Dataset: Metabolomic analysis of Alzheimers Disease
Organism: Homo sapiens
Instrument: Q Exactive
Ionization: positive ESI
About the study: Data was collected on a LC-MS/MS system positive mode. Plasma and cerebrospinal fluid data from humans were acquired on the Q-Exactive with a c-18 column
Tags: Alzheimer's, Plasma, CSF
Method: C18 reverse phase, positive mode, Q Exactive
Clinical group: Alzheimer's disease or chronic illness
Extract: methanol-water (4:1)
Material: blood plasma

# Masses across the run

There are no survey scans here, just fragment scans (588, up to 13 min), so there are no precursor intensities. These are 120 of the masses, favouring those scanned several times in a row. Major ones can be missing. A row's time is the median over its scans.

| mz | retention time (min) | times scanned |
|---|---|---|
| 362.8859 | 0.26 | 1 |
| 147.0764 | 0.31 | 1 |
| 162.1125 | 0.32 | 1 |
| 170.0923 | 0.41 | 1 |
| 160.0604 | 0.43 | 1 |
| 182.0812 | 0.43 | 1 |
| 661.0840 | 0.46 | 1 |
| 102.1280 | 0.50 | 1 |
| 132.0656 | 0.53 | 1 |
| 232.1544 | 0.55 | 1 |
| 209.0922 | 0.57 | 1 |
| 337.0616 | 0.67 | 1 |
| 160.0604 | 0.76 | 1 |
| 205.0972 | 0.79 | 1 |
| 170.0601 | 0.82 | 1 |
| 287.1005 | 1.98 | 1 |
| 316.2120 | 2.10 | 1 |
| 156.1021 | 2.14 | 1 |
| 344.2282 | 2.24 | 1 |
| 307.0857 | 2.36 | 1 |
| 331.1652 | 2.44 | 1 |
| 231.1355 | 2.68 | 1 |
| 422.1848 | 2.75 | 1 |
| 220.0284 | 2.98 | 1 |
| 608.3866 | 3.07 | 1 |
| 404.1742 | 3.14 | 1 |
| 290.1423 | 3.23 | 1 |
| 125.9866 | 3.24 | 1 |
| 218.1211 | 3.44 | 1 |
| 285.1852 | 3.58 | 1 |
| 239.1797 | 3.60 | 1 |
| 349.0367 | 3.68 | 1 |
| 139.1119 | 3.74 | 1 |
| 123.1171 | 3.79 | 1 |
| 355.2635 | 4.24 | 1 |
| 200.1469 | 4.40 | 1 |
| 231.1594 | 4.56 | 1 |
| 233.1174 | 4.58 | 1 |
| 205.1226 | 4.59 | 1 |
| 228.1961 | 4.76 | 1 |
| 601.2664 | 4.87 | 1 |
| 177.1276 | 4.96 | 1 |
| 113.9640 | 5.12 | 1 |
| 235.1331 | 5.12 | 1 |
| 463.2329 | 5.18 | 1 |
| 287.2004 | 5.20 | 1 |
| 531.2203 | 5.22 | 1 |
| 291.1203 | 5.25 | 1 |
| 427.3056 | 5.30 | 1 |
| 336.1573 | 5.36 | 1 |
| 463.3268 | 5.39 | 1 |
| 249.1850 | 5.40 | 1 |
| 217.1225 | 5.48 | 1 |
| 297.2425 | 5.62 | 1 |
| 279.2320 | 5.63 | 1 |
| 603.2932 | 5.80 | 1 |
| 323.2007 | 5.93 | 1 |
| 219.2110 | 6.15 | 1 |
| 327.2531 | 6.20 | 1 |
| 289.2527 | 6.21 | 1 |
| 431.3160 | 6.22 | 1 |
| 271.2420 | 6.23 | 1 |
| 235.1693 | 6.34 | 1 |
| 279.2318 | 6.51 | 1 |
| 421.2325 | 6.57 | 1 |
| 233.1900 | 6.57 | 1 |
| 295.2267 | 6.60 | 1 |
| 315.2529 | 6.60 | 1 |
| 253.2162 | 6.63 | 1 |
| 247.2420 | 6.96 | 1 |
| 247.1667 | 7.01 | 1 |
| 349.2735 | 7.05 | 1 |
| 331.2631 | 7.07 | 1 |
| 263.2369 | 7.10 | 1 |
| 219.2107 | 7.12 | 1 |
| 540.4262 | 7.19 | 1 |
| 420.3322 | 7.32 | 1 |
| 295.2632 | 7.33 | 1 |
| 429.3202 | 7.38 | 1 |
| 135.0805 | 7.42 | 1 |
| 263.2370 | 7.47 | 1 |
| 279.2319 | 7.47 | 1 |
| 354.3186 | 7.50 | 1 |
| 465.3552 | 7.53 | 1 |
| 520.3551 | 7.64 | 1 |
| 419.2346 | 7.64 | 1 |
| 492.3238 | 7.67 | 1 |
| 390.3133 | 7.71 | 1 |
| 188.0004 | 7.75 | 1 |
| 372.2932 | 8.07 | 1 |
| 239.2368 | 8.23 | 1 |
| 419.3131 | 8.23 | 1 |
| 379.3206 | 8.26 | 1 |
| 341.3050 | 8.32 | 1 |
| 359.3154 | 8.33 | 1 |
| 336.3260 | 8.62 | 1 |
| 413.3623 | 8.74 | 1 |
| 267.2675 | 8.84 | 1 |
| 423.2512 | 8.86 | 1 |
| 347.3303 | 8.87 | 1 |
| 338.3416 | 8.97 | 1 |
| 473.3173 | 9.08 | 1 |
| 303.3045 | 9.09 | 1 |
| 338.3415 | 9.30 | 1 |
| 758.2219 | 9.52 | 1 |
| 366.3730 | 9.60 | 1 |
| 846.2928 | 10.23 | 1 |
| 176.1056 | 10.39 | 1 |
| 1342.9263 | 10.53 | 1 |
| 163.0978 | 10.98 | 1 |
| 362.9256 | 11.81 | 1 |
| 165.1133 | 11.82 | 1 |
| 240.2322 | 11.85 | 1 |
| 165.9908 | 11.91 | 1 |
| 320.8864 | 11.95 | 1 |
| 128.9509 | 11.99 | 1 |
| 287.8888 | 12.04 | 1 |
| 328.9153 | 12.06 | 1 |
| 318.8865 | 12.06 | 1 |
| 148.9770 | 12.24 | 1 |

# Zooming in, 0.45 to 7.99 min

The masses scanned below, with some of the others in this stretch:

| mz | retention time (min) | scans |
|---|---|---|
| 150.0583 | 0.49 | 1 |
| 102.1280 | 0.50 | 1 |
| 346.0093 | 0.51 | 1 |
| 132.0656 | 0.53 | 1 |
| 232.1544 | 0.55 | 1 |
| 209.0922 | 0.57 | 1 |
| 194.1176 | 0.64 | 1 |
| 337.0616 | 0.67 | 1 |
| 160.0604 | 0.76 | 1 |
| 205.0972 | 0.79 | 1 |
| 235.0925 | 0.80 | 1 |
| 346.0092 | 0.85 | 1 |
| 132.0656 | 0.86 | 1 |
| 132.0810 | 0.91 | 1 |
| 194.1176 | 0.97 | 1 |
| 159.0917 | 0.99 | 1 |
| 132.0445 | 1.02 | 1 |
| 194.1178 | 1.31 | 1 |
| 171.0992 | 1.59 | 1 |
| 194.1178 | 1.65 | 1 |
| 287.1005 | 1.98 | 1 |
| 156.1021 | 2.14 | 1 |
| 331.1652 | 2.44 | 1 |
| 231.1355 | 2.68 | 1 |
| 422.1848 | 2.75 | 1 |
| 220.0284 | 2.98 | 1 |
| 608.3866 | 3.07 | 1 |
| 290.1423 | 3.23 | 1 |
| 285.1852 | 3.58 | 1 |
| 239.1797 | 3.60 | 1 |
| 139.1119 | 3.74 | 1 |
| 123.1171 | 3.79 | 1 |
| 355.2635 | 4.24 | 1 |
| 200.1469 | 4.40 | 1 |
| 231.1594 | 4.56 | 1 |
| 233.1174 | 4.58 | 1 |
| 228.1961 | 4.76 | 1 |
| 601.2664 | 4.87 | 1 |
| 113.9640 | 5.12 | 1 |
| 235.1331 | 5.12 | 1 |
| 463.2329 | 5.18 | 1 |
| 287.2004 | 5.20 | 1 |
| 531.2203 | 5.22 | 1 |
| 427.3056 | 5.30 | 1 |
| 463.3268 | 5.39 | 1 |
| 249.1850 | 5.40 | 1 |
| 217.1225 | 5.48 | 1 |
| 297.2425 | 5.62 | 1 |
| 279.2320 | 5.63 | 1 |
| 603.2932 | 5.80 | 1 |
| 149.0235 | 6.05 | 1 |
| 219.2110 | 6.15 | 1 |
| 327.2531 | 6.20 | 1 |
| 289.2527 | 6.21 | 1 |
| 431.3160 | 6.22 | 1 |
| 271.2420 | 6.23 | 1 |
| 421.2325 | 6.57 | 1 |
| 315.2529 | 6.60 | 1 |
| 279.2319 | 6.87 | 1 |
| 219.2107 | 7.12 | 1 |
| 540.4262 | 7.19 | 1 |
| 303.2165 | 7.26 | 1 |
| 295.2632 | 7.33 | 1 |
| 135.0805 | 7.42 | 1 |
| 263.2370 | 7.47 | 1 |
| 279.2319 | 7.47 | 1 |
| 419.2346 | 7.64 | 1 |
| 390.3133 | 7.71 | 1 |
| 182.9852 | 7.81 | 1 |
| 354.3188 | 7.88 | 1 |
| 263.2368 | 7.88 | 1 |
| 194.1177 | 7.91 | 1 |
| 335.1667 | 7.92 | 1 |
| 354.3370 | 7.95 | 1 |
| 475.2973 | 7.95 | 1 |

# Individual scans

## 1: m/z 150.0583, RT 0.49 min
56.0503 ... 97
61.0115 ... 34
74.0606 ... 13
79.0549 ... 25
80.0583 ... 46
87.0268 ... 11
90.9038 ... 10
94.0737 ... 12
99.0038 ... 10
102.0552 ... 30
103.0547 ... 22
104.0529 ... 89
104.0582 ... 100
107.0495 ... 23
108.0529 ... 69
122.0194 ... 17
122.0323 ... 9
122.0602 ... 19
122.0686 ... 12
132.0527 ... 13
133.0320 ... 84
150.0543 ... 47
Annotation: Likely Methionine, CSCCC(N)C(=O)O (C5H11NO2S, [M+H]+).

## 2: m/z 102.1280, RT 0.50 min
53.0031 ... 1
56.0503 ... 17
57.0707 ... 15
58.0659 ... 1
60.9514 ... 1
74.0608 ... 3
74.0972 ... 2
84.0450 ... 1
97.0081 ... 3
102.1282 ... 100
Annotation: Best ion formula, uncertain: C6H16N+.

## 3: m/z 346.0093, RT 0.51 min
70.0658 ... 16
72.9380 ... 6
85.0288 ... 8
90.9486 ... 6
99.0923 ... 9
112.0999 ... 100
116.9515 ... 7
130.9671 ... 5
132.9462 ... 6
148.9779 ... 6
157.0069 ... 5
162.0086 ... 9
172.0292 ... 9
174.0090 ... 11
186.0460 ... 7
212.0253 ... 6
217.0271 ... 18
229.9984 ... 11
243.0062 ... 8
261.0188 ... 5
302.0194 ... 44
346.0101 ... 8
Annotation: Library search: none. Formula: undetermined. Precursor loses CO2 to 302.0194. Fragments with one fitting formula: 99.0923 C5H11N2+, 85.0288 C4H5O2+, 70.0658 C4H8N+. Often a marker: 70.0658 (proline immonium); isomers are possible.

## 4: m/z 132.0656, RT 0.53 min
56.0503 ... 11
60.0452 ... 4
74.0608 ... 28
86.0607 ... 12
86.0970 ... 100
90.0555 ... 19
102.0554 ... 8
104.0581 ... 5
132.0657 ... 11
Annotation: Best ion formula, uncertain: C5H10NO3+. May be an in-source fragment. Much of the strong signal is not assigned to this ion.

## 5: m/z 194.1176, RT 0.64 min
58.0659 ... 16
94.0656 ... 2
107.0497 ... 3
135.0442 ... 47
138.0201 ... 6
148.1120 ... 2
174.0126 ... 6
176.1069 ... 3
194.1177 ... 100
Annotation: C11H16NO2+; most likely C11H16NO2 as [M]+. No structure assigned. Confidence 0.77.
Chance of each structure for C11H16NO2 [M]+:
  (4-carboxyphenyl)methyl-trimethylazanium, C[N+](C)(C)Cc1ccc(C(=O)O)cc1 (48%)
  (3-carboxyphenyl)methyl-trimethylazanium, C[N+](C)(C)Cc1cccc(C(=O)O)c1 (3%)
  none of these (49%)
Fragment ions:
  194.1177 C11H16NO2+ (precursor)
  176.1069 C11H14NO+
  135.0442 C8H7O2+
  107.0497 C7H7O+
  58.0659 C3H8N+

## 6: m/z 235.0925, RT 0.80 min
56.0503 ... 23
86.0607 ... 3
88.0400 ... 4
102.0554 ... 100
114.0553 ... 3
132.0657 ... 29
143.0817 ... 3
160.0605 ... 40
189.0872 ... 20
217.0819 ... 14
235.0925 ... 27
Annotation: Likely Ethylenediaminetriacetic acid, O=C(O)CNCCN(CC(=O)O)CC(=O)O (C8H14N2O6, [M+H]+). Confidence 0.71. Class: Carboxylic acids and derivatives.
Chance of each structure for C8H14N2O6 [M+H]+:
  Ethylenediaminetriacetic acid, O=C(O)CNCCN(CC(=O)O)CC(=O)O (71%)
  none of these (29%)
Fragment ions:
  235.0925 C8H15N2O6+ (precursor)
  217.0819 C8H13N2O5+
  189.0872 C7H13N2O4+
  160.0605 C6H10NO4+ from *CCN(CC(=O)O)CC(=O)O
  132.0657 C5H10NO3+
  102.0554 C4H8NO2+ from *CCNCC(=O)O
  56.0503 C3H6N+

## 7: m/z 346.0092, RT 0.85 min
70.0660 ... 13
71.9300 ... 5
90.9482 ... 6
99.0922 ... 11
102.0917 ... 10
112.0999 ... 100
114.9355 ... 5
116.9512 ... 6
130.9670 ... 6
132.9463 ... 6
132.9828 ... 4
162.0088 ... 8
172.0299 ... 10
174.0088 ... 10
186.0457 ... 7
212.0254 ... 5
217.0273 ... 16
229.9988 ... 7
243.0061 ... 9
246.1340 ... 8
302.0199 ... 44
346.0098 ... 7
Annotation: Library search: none. Formula: undetermined. Precursor loses CO2 to 302.0199. Fragments with one fitting formula: 102.0917 C5H12NO+, 99.0922 C5H11N2+.

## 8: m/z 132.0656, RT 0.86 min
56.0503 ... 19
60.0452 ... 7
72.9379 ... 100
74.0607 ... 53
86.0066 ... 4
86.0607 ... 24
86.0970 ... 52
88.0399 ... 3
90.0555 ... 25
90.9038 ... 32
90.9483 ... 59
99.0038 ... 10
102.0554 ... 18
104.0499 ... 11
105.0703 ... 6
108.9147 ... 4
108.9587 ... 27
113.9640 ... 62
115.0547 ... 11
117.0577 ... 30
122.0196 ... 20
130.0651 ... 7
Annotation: Composition C5H10NO3+; not identified further. This scan alone may not settle the call.

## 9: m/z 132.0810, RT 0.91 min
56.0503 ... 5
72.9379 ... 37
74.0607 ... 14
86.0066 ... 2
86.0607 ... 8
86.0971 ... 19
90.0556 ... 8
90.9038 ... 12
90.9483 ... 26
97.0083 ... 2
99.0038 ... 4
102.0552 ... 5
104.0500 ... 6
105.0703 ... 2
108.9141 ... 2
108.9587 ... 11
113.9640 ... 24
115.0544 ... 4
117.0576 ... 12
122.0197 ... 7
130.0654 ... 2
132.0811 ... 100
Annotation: Best ion formula, uncertain: C9H10N+.

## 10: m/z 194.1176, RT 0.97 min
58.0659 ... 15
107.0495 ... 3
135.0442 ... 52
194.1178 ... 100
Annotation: [M]+ of C11H16NO2; best candidate, uncertain: (4-carboxyphenyl)methyl-trimethylazanium, C[N+](C)(C)Cc1ccc(C(=O)O)cc1. Confidence 0.58.
Chance of each structure for C11H16NO2 [M]+:
  (4-carboxyphenyl)methyl-trimethylazanium, C[N+](C)(C)Cc1ccc(C(=O)O)cc1 (58%)
  (3-carboxyphenyl)methyl-trimethylazanium, C[N+](C)(C)Cc1cccc(C(=O)O)c1 (6%)
  none of these (36%)
Fragment ions:
  194.1178 C11H16NO2+ (precursor)
  135.0442 C8H7O2+
  107.0495 C7H7O+
  58.0659 C3H8N+

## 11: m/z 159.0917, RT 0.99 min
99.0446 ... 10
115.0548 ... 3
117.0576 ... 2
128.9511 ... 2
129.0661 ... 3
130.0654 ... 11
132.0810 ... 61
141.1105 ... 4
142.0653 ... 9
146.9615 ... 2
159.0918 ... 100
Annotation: C10H11N2+; most likely C10H10N2 as [M+H]+. No structure assigned. Confidence 0.79.
Chance of each structure for C10H10N2 [M+H]+:
  1,2,3,4-tetrahydropyrrolo[2,3-b]indole, c1ccc2c3c([nH]c2c1)NCC3 (15%)
  none of these (85%)
Fragment ions:
  159.0918 C10H11N2+ (precursor)
  142.0653 C10H8N+
  132.0810 C9H10N+
  130.0654 C9H8N+
  115.0548 C9H7+

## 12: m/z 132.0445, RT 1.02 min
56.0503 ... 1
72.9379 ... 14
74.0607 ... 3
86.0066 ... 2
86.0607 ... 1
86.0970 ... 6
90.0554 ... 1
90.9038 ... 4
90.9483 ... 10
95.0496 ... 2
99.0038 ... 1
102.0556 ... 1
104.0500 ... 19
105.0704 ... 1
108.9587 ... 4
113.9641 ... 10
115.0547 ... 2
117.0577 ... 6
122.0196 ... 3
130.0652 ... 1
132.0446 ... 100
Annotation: Best ion formula, uncertain: C8H6NO+. This spectrum alone may not be enough to confirm it.

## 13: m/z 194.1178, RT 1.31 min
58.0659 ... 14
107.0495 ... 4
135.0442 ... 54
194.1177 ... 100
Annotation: [M]+ of C11H16NO2; best candidate, uncertain: (4-carboxyphenyl)methyl-trimethylazanium, C[N+](C)(C)Cc1ccc(C(=O)O)cc1. Confidence 0.58.
Chance of each structure for C11H16NO2 [M]+:
  (4-carboxyphenyl)methyl-trimethylazanium, C[N+](C)(C)Cc1ccc(C(=O)O)cc1 (58%)
  (3-carboxyphenyl)methyl-trimethylazanium, C[N+](C)(C)Cc1cccc(C(=O)O)c1 (6%)
  none of these (36%)
Fragment ions:
  194.1177 C11H16NO2+ (precursor)
  135.0442 C8H7O2+
  107.0495 C7H7O+
  58.0659 C3H8N+

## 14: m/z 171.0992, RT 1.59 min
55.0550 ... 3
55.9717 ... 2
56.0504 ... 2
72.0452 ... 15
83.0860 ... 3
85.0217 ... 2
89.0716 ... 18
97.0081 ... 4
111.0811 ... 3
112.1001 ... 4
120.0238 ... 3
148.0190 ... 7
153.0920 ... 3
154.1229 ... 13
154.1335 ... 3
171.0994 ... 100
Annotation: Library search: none. Formula: undetermined.

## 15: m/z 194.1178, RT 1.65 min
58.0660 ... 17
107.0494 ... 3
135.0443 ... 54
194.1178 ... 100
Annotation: [M]+ of C11H16NO2; best candidate, uncertain: (4-carboxyphenyl)methyl-trimethylazanium, C[N+](C)(C)Cc1ccc(C(=O)O)cc1. Confidence 0.58.
Chance of each structure for C11H16NO2 [M]+:
  (4-carboxyphenyl)methyl-trimethylazanium, C[N+](C)(C)Cc1ccc(C(=O)O)cc1 (58%)
  (3-carboxyphenyl)methyl-trimethylazanium, C[N+](C)(C)Cc1cccc(C(=O)O)c1 (6%)
  none of these (36%)
Fragment ions:
  194.1178 C11H16NO2+ (precursor)
  135.0443 C8H7O2+
  107.0494 C7H7O+
  58.0660 C3H8N+

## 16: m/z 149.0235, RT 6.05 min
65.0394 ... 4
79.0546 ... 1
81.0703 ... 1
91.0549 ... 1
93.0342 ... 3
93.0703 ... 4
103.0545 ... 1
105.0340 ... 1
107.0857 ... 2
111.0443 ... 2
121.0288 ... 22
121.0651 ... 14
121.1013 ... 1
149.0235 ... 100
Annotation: Composition C8H5O3+; not identified further. This scan alone may not settle the call. Confidence 0.98.
Fragment ions:
  149.0235 C8H5O3+ (precursor)
  121.0288 C7H5O2+
  105.0340 C7H5O+
  93.0342 C6H5O+
  65.0394 C5H5+

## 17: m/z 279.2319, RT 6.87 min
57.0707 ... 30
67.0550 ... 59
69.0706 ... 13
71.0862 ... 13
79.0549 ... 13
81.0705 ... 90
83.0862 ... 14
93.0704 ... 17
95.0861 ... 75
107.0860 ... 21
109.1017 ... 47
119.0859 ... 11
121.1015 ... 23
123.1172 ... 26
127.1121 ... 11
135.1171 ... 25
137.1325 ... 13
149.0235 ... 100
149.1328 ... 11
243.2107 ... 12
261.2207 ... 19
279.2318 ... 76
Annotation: Composition C18H31O2+; not identified further. Confidence 1.00.
Fragment ions:
  279.2318 C18H31O2+ (precursor)
  243.2107 C18H27+
  149.1328 C11H17+
  137.1325 C10H17+
  135.1171 C10H15+
  127.1121 C8H15O+
  123.1172 C9H15+
  121.1015 C9H13+
  119.0859 C9H11+
  109.1017 C8H13+
  107.0860 C8H11+
  95.0861 C7H11+
  93.0704 C7H9+
  83.0862 C6H11+
  81.0705 C6H9+
  79.0549 C6H7+
  71.0862 C5H11+
  69.0706 C5H9+
  67.0550 C5H7+
  57.0707 C4H9+

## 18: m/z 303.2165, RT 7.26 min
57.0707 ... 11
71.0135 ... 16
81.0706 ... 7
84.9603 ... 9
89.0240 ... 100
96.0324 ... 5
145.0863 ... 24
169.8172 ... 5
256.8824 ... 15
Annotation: [M+H]+ of C16H30O5; best candidate, uncertain: dibutyl 2-butoxybutanedioate, CCCCOC(=O)CC(OCCCC)C(=O)OCCCC. Confidence 0.58.
Chance of each structure for C16H30O5 [M+H]+:
  dibutyl 2-butoxybutanedioate, CCCCOC(=O)CC(OCCCC)C(=O)OCCCC (58%)
  bis(2-methylpropyl) 2-(2-methylpropoxy)butanedioate, CC(C)COC(=O)CC(OCC(C)C)C(=O)OCC(C)C (9%)
  none of these (33%)
Fragment ions:
  145.0863 C7H13O3+
  89.0240 C3H5O3+
  81.0706 C6H9+
  71.0135 C3H3O2+
  57.0707 C4H9+

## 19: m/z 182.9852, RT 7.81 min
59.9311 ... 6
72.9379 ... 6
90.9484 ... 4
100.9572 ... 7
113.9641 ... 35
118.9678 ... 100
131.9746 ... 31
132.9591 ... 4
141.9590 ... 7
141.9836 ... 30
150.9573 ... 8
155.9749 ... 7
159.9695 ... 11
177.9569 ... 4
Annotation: Reads as inorganic or metal-containing ion. Confidence 0.80.

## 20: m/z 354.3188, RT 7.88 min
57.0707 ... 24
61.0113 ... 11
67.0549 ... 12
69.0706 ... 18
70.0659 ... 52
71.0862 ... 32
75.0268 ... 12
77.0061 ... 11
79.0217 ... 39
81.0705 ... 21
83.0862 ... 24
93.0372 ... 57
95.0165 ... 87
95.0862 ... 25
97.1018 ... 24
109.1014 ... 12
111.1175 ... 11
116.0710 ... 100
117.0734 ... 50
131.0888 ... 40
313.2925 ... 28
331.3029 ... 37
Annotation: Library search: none. Formula: undetermined. Fragments with one fitting formula: 116.0710 C5H10NO2+, 111.1175 C8H15+, 109.1014 C8H13+, 97.1018 C7H13+, 95.0862 C7H11+, 83.0862 C6H11+, 81.0705 C6H9+, 71.0862 C5H11+, 70.0659 C4H8N+, 69.0706 C5H9+, 67.0549 C5H7+. Often a marker: 70.0659 (proline immonium); isomers are possible.

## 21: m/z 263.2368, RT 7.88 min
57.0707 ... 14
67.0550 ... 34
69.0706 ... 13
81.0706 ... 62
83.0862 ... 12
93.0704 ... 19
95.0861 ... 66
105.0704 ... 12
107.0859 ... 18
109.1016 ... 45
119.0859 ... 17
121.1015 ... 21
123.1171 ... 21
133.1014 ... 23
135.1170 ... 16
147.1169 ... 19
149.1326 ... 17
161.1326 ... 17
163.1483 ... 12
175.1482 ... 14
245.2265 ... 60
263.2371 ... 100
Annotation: Composition C18H31O+; not identified further. Confidence 1.00. Class: Fatty Acyls.
Fragment ions:
  263.2371 C18H31O+ (precursor)
  245.2265 C18H29+
  175.1482 C13H19+
  163.1483 C12H19+
  161.1326 C12H17+
  149.1326 C11H17+
  147.1169 C11H15+
  135.1170 C10H15+
  133.1014 C10H13+
  123.1171 C9H15+
  121.1015 C9H13+
  119.0859 C9H11+
  109.1016 C8H13+
  107.0859 C8H11+
  105.0704 C8H9+
  95.0861 C7H11+
  93.0704 C7H9+
  83.0862 C6H11+
  81.0706 C6H9+
  69.0706 C5H9+
  67.0550 C5H7+
  57.0707 C4H9+

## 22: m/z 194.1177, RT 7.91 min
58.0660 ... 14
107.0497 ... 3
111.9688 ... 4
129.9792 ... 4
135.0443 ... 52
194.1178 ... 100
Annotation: [M]+ of C11H16NO2; best candidate, uncertain: (4-carboxyphenyl)methyl-trimethylazanium, C[N+](C)(C)Cc1ccc(C(=O)O)cc1. Confidence 0.58.
Chance of each structure for C11H16NO2 [M]+:
  (4-carboxyphenyl)methyl-trimethylazanium, C[N+](C)(C)Cc1ccc(C(=O)O)cc1 (58%)
  (3-carboxyphenyl)methyl-trimethylazanium, C[N+](C)(C)Cc1cccc(C(=O)O)c1 (6%)
  none of these (36%)
Fragment ions:
  194.1178 C11H16NO2+ (precursor)
  135.0443 C8H7O2+
  107.0497 C7H7O+
  58.0660 C3H8N+

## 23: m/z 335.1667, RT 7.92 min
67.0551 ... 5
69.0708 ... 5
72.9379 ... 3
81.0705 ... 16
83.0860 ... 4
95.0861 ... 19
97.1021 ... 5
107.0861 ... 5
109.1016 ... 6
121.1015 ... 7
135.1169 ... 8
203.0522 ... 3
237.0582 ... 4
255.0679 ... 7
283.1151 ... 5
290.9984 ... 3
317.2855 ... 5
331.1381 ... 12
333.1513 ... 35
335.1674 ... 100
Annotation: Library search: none. Formula: undetermined. Fragments with one fitting formula: 135.1169 C10H15+, 121.1015 C9H13+, 109.1016 C8H13+, 107.0861 C8H11+, 95.0861 C7H11+, 83.0860 C6H11+, 81.0705 C6H9+.

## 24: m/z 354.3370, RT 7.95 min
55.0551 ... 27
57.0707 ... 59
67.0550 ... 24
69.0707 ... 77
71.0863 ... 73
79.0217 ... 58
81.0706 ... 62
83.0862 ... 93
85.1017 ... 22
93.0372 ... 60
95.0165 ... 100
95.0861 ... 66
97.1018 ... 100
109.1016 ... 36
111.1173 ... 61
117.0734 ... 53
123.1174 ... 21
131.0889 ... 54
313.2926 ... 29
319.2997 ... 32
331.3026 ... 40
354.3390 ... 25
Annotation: Best ion formula, uncertain: C22H44NO2+. Confidence 0.53.
Fragment ions:
  354.3390 C22H44NO2+ (precursor)
  319.2997 C22H39O+
  123.1174 C9H15+
  111.1173 C8H15+
  109.1016 C8H13+
  97.1018 C7H13+
  95.0861 C7H11+
  85.1017 C6H13+
  83.0862 C6H11+
  81.0706 C6H9+
  71.0863 C5H11+
  69.0707 C5H9+
  67.0550 C5H7+
  57.0707 C4H9+
  55.0551 C4H7+

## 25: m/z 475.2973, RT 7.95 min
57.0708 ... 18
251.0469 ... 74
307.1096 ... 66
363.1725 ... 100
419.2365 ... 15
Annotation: [M+H]+ of C28H43O4P; best candidate, uncertain: bis(2,4-ditert-butylphenyl) hydrogen phosphate, CC(C)(C)c1ccc(OP(=O)(O)Oc2ccc(C(C)(C)C)cc2C(C)(C)C)c(C(C)(C)C)c1. Confidence 0.59. Class: Organic phosphoric acids and derivatives.
Chance of each structure for C28H43O4P [M+H]+:
  bis(2,4-ditert-butylphenyl) hydrogen phosphate, CC(C)(C)c1ccc(OP(=O)(O)Oc2ccc(C(C)(C)C)cc2C(C)(C)C)c(C(C)(C)C)c1 (59%)
  none of these (41%)
Fragment ions:
  419.2365 C24H36O4P+
  363.1725 C20H28O4P+
  307.1096 C16H20O4P+
  251.0469 C12H12O4P+
  57.0708 C4H9+

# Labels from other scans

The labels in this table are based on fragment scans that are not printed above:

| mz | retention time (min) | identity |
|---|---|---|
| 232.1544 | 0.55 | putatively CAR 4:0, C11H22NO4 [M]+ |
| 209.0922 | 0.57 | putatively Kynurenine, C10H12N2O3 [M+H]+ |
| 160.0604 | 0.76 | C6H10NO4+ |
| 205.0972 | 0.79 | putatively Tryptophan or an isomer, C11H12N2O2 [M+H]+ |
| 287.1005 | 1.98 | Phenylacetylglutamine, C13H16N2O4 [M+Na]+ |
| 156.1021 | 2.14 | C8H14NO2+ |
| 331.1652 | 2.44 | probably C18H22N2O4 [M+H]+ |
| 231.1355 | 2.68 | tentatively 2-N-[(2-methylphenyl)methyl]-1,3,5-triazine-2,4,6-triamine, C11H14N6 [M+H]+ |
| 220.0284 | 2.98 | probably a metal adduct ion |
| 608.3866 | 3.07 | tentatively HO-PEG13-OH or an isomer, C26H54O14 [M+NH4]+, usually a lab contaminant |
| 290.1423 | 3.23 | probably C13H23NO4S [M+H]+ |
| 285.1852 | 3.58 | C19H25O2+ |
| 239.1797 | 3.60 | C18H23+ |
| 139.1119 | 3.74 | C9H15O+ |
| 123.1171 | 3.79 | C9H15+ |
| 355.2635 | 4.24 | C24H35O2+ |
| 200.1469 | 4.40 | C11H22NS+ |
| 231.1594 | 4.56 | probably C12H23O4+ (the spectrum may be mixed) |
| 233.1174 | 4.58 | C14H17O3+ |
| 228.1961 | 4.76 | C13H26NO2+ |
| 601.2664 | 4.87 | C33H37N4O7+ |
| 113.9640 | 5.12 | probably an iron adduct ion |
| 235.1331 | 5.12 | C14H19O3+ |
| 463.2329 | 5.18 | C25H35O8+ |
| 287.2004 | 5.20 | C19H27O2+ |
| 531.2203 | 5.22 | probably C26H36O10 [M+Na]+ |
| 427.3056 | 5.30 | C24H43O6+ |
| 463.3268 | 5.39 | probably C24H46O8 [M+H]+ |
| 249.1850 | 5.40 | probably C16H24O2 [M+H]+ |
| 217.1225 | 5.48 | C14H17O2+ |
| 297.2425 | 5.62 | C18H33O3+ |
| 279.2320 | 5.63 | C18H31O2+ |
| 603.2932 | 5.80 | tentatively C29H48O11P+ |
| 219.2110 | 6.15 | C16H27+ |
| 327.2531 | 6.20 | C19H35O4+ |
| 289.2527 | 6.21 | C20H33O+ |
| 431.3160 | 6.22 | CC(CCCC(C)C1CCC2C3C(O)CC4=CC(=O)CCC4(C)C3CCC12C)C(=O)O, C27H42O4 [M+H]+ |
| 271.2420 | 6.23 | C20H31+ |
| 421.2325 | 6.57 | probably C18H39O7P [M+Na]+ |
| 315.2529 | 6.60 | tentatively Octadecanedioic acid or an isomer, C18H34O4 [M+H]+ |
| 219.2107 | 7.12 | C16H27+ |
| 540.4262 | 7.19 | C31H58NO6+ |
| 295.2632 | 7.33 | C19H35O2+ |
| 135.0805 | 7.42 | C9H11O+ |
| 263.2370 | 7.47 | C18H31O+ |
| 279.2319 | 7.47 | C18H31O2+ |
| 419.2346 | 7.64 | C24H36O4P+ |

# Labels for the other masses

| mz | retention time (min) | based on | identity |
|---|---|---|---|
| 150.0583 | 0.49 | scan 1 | likely Methionine, C5H11NO2S [M+H]+ |
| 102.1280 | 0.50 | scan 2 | tentatively C6H16N+ |
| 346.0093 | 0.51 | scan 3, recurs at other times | not assigned (perhaps background, or a peak's tail) |
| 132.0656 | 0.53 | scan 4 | tentatively C5H10NO3+ (the spectrum may be mixed) |
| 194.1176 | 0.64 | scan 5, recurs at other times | probably C11H16NO2 [M]+ (perhaps background, or a peak's tail) |
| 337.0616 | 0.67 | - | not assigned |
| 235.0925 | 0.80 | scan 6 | likely Ethylenediaminetriacetic acid, C8H14N2O6 [M+H]+ |
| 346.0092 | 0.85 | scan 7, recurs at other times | not assigned (perhaps background, or a peak's tail) |
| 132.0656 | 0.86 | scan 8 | probably C5H10NO3+ |
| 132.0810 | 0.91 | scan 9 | tentatively C9H10N+ |
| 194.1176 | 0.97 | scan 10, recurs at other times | tentatively (4-carboxyphenyl)methyl-trimethylazanium, C11H16NO2 [M]+, usually a lab contaminant (perhaps background, or a peak's tail) |
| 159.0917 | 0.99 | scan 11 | probably C10H10N2 [M+H]+ |
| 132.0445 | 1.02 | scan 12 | tentatively C8H6NO+ |
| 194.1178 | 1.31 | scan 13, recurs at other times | tentatively (4-carboxyphenyl)methyl-trimethylazanium, C11H16NO2 [M]+, usually a lab contaminant (perhaps background, or a peak's tail) |
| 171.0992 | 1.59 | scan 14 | not assigned |
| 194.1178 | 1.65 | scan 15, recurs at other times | tentatively (4-carboxyphenyl)methyl-trimethylazanium, C11H16NO2 [M]+, usually a lab contaminant (perhaps background, or a peak's tail) |
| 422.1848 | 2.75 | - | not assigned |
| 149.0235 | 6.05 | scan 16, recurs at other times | probably C8H5O3+ (perhaps background, or a peak's tail) |
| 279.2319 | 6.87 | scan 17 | C18H31O2+ |
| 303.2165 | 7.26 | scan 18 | tentatively dibutyl 2-butoxybutanedioate, C16H30O5 [M+H]+, usually a lab contaminant |
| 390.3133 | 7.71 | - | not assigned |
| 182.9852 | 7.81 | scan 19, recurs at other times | probably an inorganic or metal-containing ion (perhaps background, or a peak's tail) |
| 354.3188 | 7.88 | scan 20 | not assigned |
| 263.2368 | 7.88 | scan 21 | C18H31O+ |
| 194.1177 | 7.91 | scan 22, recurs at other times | tentatively (4-carboxyphenyl)methyl-trimethylazanium, C11H16NO2 [M]+, usually a lab contaminant (perhaps background, or a peak's tail) |
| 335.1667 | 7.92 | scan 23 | not assigned |
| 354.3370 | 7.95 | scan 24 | tentatively C22H44NO2+ |
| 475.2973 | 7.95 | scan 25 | tentatively bis(2,4-ditert-butylphenyl) hydrogen phosphate, C28H43O4P [M+H]+, usually a lab contaminant |